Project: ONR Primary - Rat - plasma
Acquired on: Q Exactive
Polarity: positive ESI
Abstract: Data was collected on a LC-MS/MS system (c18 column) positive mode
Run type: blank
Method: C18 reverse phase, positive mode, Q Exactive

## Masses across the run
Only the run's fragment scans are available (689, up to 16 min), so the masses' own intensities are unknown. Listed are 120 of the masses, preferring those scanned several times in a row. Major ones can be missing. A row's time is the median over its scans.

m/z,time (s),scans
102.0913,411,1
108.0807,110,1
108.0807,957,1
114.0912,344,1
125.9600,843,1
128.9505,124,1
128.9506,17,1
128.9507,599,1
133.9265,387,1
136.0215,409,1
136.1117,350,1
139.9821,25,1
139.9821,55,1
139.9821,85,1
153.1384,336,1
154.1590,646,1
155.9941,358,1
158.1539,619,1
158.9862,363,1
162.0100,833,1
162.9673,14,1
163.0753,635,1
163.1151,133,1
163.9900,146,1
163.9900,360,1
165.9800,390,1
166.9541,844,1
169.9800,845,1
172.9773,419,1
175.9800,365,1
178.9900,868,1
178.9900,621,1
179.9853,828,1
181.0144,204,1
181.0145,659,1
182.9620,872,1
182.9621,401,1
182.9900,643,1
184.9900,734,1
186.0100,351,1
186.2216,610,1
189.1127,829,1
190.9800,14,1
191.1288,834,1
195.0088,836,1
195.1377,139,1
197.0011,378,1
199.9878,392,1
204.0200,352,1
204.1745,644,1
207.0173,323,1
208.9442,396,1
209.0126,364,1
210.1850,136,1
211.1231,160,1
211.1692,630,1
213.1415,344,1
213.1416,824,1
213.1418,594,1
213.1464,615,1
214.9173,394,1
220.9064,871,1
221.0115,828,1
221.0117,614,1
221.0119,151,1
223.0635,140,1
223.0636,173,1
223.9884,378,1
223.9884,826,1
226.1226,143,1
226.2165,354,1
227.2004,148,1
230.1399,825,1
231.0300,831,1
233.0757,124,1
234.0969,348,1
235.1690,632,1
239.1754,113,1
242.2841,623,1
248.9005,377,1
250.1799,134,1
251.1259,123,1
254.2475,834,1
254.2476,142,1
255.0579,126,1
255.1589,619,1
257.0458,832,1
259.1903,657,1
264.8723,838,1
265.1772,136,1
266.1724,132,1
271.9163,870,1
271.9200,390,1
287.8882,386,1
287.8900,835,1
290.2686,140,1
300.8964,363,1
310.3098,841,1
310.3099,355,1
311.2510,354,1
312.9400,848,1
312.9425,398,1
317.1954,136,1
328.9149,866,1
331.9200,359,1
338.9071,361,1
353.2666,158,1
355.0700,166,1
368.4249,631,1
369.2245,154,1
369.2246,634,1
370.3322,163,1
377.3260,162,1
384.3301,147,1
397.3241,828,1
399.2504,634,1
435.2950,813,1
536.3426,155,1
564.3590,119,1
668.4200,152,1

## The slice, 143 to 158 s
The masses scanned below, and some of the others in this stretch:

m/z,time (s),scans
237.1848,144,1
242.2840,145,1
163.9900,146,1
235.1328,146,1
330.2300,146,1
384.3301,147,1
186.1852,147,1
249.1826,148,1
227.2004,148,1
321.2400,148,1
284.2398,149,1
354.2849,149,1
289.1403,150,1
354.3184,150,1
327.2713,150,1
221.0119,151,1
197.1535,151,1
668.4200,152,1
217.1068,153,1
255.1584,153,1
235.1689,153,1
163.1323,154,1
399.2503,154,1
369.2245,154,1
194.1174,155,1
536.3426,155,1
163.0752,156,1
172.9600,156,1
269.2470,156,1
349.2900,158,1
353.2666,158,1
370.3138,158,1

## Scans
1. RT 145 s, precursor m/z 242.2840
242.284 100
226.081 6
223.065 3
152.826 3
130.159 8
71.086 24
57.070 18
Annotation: The ion is C16H36N+. Estimated probability 1.00.
Assigned peaks:
  242.284: C16H36N+ (precursor)
  130.159: C8H20N+
  71.086: C5H11+
  57.070: C4H9+

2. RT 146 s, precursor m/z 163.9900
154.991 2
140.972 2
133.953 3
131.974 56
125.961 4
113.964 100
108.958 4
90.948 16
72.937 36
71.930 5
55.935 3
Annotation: Likely inorganic or metal-containing ion. Estimated probability 0.80.

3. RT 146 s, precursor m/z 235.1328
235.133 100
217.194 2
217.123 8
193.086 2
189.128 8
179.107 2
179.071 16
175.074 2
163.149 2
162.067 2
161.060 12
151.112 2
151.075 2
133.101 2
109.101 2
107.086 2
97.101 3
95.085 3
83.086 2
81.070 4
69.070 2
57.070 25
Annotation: The ion is C14H19O3+. Estimated probability 1.00.
Assigned peaks:
  235.133: C14H19O3+ (precursor)
  217.123: C14H17O2+ loss of H2O
  193.086: C11H13O3+ loss of C3H6
  189.128: C13H17O+ loss of CH2O2
  179.107: C11H15O2+ loss of C3H4O
  179.071: C10H11O3+ loss of C4H8
  163.149: C12H19+ loss of C2O3
  161.060: C10H9O2+ loss of C4H10O
  151.112: C10H15O+ loss of C4H4O2
  151.075: C9H11O2+ loss of C5H8O
  133.101: C10H13+
  109.101: C8H13+
  107.086: C8H11+
  97.101: C7H13+
  95.085: C7H11+
  83.086: C6H11+
  81.070: C6H9+
  69.070: C5H9+
  57.070: C4H9+

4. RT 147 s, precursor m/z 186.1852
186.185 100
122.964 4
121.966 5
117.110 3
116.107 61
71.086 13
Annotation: Likely formula C11H23NO ([M+H]+, ion C11H24NO+). Estimated probability 0.97.
Assigned peaks:
  186.185: C11H24NO+ (precursor)
  116.107: C6H14NO+ loss of C5H10
  71.086: C5H11+
Possible structures for C11H23NO [M+H]+ (probability):
  CCC(C)CNC(=O)C(C)C(C)C (in silico) (10%)
  N-[(2S)-2-methylbutyl]hexanamide, CCCCCC(=O)NCC(C)CC (6%)
  3-methyl-N-(2-methylbutyl)pentanamide, CCC(C)CNC(=O)CC(C)CC (6%)
  N-pentylhexanamide, CCCCCNC(=O)CCCCC (4%)
  none of these (74%)

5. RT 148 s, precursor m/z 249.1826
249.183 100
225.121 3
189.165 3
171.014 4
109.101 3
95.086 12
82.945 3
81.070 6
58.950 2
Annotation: Likely formula C14H26O2 ([M+Na]+, ion C14H26NaO2+). This ion alone may not settle the call. Estimated probability 0.88.
Assigned peaks:
  249.183: C14H26NaO2+ (precursor)
  109.101: C8H13+
  95.086: C7H11+
  81.070: C6H9+

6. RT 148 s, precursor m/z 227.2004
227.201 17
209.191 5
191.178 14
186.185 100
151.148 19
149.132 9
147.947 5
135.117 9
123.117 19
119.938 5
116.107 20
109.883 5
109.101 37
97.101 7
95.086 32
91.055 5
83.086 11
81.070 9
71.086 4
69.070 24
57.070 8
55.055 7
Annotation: Comes out with scan 5, and the two masses fit one molecule, C14H26O2, as [M+Na]+ there and [M+H]+ here. So this ion is probably C14H27O2+.
Assigned peaks:
  227.201: C14H27O2+ (precursor)
  151.148: C11H19+ loss of C3H8O2
  149.132: C11H17+
  123.117: C9H15+
  109.101: C8H13+
  97.101: C7H13+
  95.086: C7H11+
  91.055: C7H7+
  83.086: C6H11+
  81.070: C6H9+
  71.086: C5H11+
  69.070: C5H9+
  57.070: C4H9+
  55.055: C4H7+

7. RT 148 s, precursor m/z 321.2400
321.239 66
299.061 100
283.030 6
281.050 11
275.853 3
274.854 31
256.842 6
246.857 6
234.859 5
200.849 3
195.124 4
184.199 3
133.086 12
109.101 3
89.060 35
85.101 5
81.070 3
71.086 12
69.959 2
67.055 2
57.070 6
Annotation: No confident match or formula.

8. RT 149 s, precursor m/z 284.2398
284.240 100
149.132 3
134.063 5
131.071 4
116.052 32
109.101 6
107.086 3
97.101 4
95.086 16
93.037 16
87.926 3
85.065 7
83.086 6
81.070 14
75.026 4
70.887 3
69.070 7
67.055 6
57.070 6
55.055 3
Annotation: Unknown.

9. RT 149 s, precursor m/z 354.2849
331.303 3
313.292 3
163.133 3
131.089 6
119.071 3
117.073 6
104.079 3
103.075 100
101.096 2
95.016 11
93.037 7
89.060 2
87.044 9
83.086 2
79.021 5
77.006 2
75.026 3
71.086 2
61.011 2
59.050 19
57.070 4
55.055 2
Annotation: Likely formula C17H36O6 ([M+NH4]+, ion C17H40NO6+). Estimated probability 0.92.
Assigned peaks:
  103.075: C5H11O2+
  87.044: C4H7O2+
  59.050: C3H7O+
Possible structures for C17H36O6 [M+NH4]+ (probability):
  CCCCOCCOCCOCOCCOCCOCCCC (42%)
  none of these (58%)

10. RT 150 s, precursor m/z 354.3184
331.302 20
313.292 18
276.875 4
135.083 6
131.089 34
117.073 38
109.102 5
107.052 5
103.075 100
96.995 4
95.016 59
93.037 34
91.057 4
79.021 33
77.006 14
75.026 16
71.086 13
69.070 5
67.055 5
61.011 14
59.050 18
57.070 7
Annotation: No annotation.

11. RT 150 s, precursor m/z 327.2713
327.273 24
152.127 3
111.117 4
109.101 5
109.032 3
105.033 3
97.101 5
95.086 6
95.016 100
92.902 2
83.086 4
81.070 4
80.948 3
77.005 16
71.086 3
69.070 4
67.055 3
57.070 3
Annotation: Unknown.

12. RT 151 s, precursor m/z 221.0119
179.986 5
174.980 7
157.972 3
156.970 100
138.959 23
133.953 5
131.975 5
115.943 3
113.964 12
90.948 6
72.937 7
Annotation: Likely inorganic or metal-containing ion. Estimated probability 0.80.

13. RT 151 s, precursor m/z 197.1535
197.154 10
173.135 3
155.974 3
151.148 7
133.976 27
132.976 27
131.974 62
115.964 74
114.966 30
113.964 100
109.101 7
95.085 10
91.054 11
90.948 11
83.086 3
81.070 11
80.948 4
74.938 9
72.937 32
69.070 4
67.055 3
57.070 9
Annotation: Likely inorganic or metal-containing ion. Estimated probability 0.80.

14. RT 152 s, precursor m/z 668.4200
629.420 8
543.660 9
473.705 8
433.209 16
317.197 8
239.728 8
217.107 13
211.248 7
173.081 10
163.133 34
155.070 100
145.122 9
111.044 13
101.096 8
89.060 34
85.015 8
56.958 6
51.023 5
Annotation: Likely formula C32H58O13 ([M+NH4]+, ion C32H62NO13+). Estimated probability 0.96.
Assigned peaks:
  317.197: C16H29O6+
  217.107: C10H17O5+
  173.081: C8H13O4+
  163.133: C8H19O3+
  155.070: C8H11O3+
  145.122: C8H17O2+
  111.044: C6H7O2+
  101.096: C6H13O+
  89.060: C4H9O2+
  51.023: C4H3+
Possible structures for C32H58O13 [M+NH4]+ (probability):
  CCCCOCCOCCOC(=O)CCCCC(=O)OCCOCCOC(=O)CCCCC(=O)OCCOCCOCCCC (in silico) (20%)
  none of these (80%)

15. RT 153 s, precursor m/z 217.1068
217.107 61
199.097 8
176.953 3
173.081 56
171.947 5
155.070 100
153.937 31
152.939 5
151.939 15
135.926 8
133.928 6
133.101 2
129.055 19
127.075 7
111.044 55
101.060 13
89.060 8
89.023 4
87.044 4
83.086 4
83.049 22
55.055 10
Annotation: [M+H]+ of C10H16O5; a weak lead is Lactone G (AA-DEG), O=C1CCCCC(=O)OCCOCCO1 or something close to it. Estimated probability 0.58.
Assigned peaks:
  217.107: C10H17O5+ (precursor)
  199.097: C10H15O4+ loss of H2O
  173.081: C8H13O4+ loss of C2H4O
  155.070: C8H11O3+ loss of C2H6O2
  129.055: C6H9O3+ loss of C4H8O2
  127.075: C7H11O2+ loss of C3H6O3
  111.044: C6H7O2+
  101.060: C5H9O2+
  89.060: C4H9O2+
  87.044: C4H7O2+
  83.086: C6H11+
  83.049: C5H7O+
  55.055: C4H7+
Possible structures for C10H16O5 [M+H]+ (probability):
  Lactone G (AA-DEG), O=C1CCCCC(=O)OCCOCCO1 (33%)
  none of these (67%)

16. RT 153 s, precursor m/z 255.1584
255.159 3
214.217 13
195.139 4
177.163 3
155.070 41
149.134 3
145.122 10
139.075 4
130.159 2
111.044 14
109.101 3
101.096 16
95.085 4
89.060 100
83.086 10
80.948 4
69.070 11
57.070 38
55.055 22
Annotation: Best ion formula, uncertain: C14H23O4+. Estimated probability 0.61.
Assigned peaks:
  255.159: C14H23O4+ (precursor)
  155.070: C8H11O3+
  145.122: C8H17O2+
  111.044: C6H7O2+
  101.096: C6H13O+
  95.085: C7H11+
  83.086: C6H11+
  69.070: C5H9+
  57.070: C4H9+
  55.055: C4H7+

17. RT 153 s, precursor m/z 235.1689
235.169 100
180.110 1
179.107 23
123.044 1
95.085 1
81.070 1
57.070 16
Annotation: The ion is C15H23O2+. Estimated probability 1.00.
Assigned peaks:
  235.169: C15H23O2+ (precursor)
  179.107: C11H15O2+ loss of C4H8
  123.044: C7H7O2+
  57.070: C4H9+

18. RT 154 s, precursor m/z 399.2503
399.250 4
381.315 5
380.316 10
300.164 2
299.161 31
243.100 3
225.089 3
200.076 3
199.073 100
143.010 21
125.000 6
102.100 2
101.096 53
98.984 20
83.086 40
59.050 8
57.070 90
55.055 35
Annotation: Tri(butoxyethyl)phosphate, CCCCOCCOP(=O)(OCCOCCCC)OCCOCCCC or a close isomer (C18H39O7P, [M+H]+). Estimated probability 0.96. Likely class: Organic phosphoric acids and derivatives.
Assigned peaks:
  399.250: C18H40O7P+ (precursor)
  299.161: C12H28O6P+
  199.073: C6H16O5P+
  143.010: C2H8O5P+
  125.000: C2H6O4P+
  101.096: C6H13O+
  98.984: H4O4P+
  83.086: C6H11+
  59.050: C3H7O+
  57.070: C4H9+
  55.055: C4H7+
Possible structures for C18H39O7P [M+H]+ (probability):
  Tri(butoxyethyl)phosphate, CCCCOCCOP(=O)(OCCOCCCC)OCCOCCCC (48%)
  none of these (52%)

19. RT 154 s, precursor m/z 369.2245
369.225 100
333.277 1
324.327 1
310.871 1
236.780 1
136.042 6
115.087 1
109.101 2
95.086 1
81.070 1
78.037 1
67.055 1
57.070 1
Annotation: No annotation.

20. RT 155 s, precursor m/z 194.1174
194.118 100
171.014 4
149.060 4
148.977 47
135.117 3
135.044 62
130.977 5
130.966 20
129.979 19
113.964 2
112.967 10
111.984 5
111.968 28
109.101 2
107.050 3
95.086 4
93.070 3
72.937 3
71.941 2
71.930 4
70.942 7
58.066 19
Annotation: Likely formula C11H16NO2 ([M]+, ion C11H16NO2+).

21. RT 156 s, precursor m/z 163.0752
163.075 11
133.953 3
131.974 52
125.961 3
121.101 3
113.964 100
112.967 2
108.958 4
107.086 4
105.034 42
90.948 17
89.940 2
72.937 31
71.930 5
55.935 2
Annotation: The ion is C10H11O2+. Possibly formed in the source. Some main peaks are unassigned, so the spectrum may be mixed.

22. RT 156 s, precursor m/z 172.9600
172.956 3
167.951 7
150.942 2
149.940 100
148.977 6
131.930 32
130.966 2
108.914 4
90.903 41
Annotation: Likely inorganic or metal-containing ion. Estimated probability 0.80.

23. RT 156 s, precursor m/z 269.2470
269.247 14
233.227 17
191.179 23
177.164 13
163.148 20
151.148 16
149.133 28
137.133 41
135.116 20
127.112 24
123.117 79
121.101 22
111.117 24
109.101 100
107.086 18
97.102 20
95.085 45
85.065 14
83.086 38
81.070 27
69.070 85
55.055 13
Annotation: Likely formula C17H32O2 ([M+H]+, ion C17H33O2+). Estimated probability 0.86.
Assigned peaks:
  269.247: C17H33O2+ (precursor)
  233.227: C17H29+ loss of 2 H2O
  191.179: C14H23+
  151.148: C11H19+
  137.133: C10H17+
  135.116: C10H15+
  127.112: C8H15O+
  123.117: C9H15+
  121.101: C9H13+
  111.117: C8H15+
  109.101: C8H13+
  107.086: C8H11+
  97.102: C7H13+
  95.085: C7H11+
  85.065: C5H9O+
  83.086: C6H11+
  81.070: C6H9+
  69.070: C5H9+
  55.055: C4H7+
Possible structures for C17H32O2 [M+H]+ (probability):
  CC(O)CC1C(C)(O)CCC2C(C)(C)CCCC21C (16%)
  none of these (84%)

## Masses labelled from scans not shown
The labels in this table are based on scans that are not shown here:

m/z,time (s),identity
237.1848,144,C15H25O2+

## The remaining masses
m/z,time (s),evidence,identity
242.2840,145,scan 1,C16H36N+
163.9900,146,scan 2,probably an inorganic or metal-containing ion
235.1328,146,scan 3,C14H19O3+
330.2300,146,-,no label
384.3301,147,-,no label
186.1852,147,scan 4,probably C11H23NO [M+H]+
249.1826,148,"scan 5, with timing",probably [M+Na]+ of the molecule that gives 227.2004 (C14H26O2)
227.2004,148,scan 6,probably C14H26O2 [M+H]+
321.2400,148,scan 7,no label
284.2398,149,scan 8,no label
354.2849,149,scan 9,probably C17H36O6 [M+NH4]+
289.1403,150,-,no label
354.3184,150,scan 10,no label
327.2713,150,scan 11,no label
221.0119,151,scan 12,probably an inorganic or metal-containing ion
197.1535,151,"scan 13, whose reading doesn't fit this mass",no label
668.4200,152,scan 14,probably C32H58O13 [M+NH4]+
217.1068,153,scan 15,"tentatively Lactone G (AA-DEG) or an isomer, C10H16O5 [M+H]+, usually a lab contaminant"
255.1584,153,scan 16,tentatively C14H23O4+
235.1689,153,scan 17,C15H23O2+
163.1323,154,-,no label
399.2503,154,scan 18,"Tri(butoxyethyl)phosphate or an isomer, C18H39O7P [M+H]+, usually a lab contaminant"
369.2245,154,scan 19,no label
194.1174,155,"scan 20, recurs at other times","probably C11H16NO2 [M]+ (perhaps background, or a peak's tail)"
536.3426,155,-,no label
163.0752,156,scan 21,probably C10H11O2+ (the spectrum may be mixed)
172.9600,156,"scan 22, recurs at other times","probably an inorganic or metal-containing ion (perhaps background, or a peak's tail)"
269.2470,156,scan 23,probably C17H32O2 [M+H]+
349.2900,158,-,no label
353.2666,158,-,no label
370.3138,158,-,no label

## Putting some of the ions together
- At 148 s, 2 masses probably come from one molecule, C14H26O2: 227.2004 [M+H]+ and 249.1826 [M+Na]+.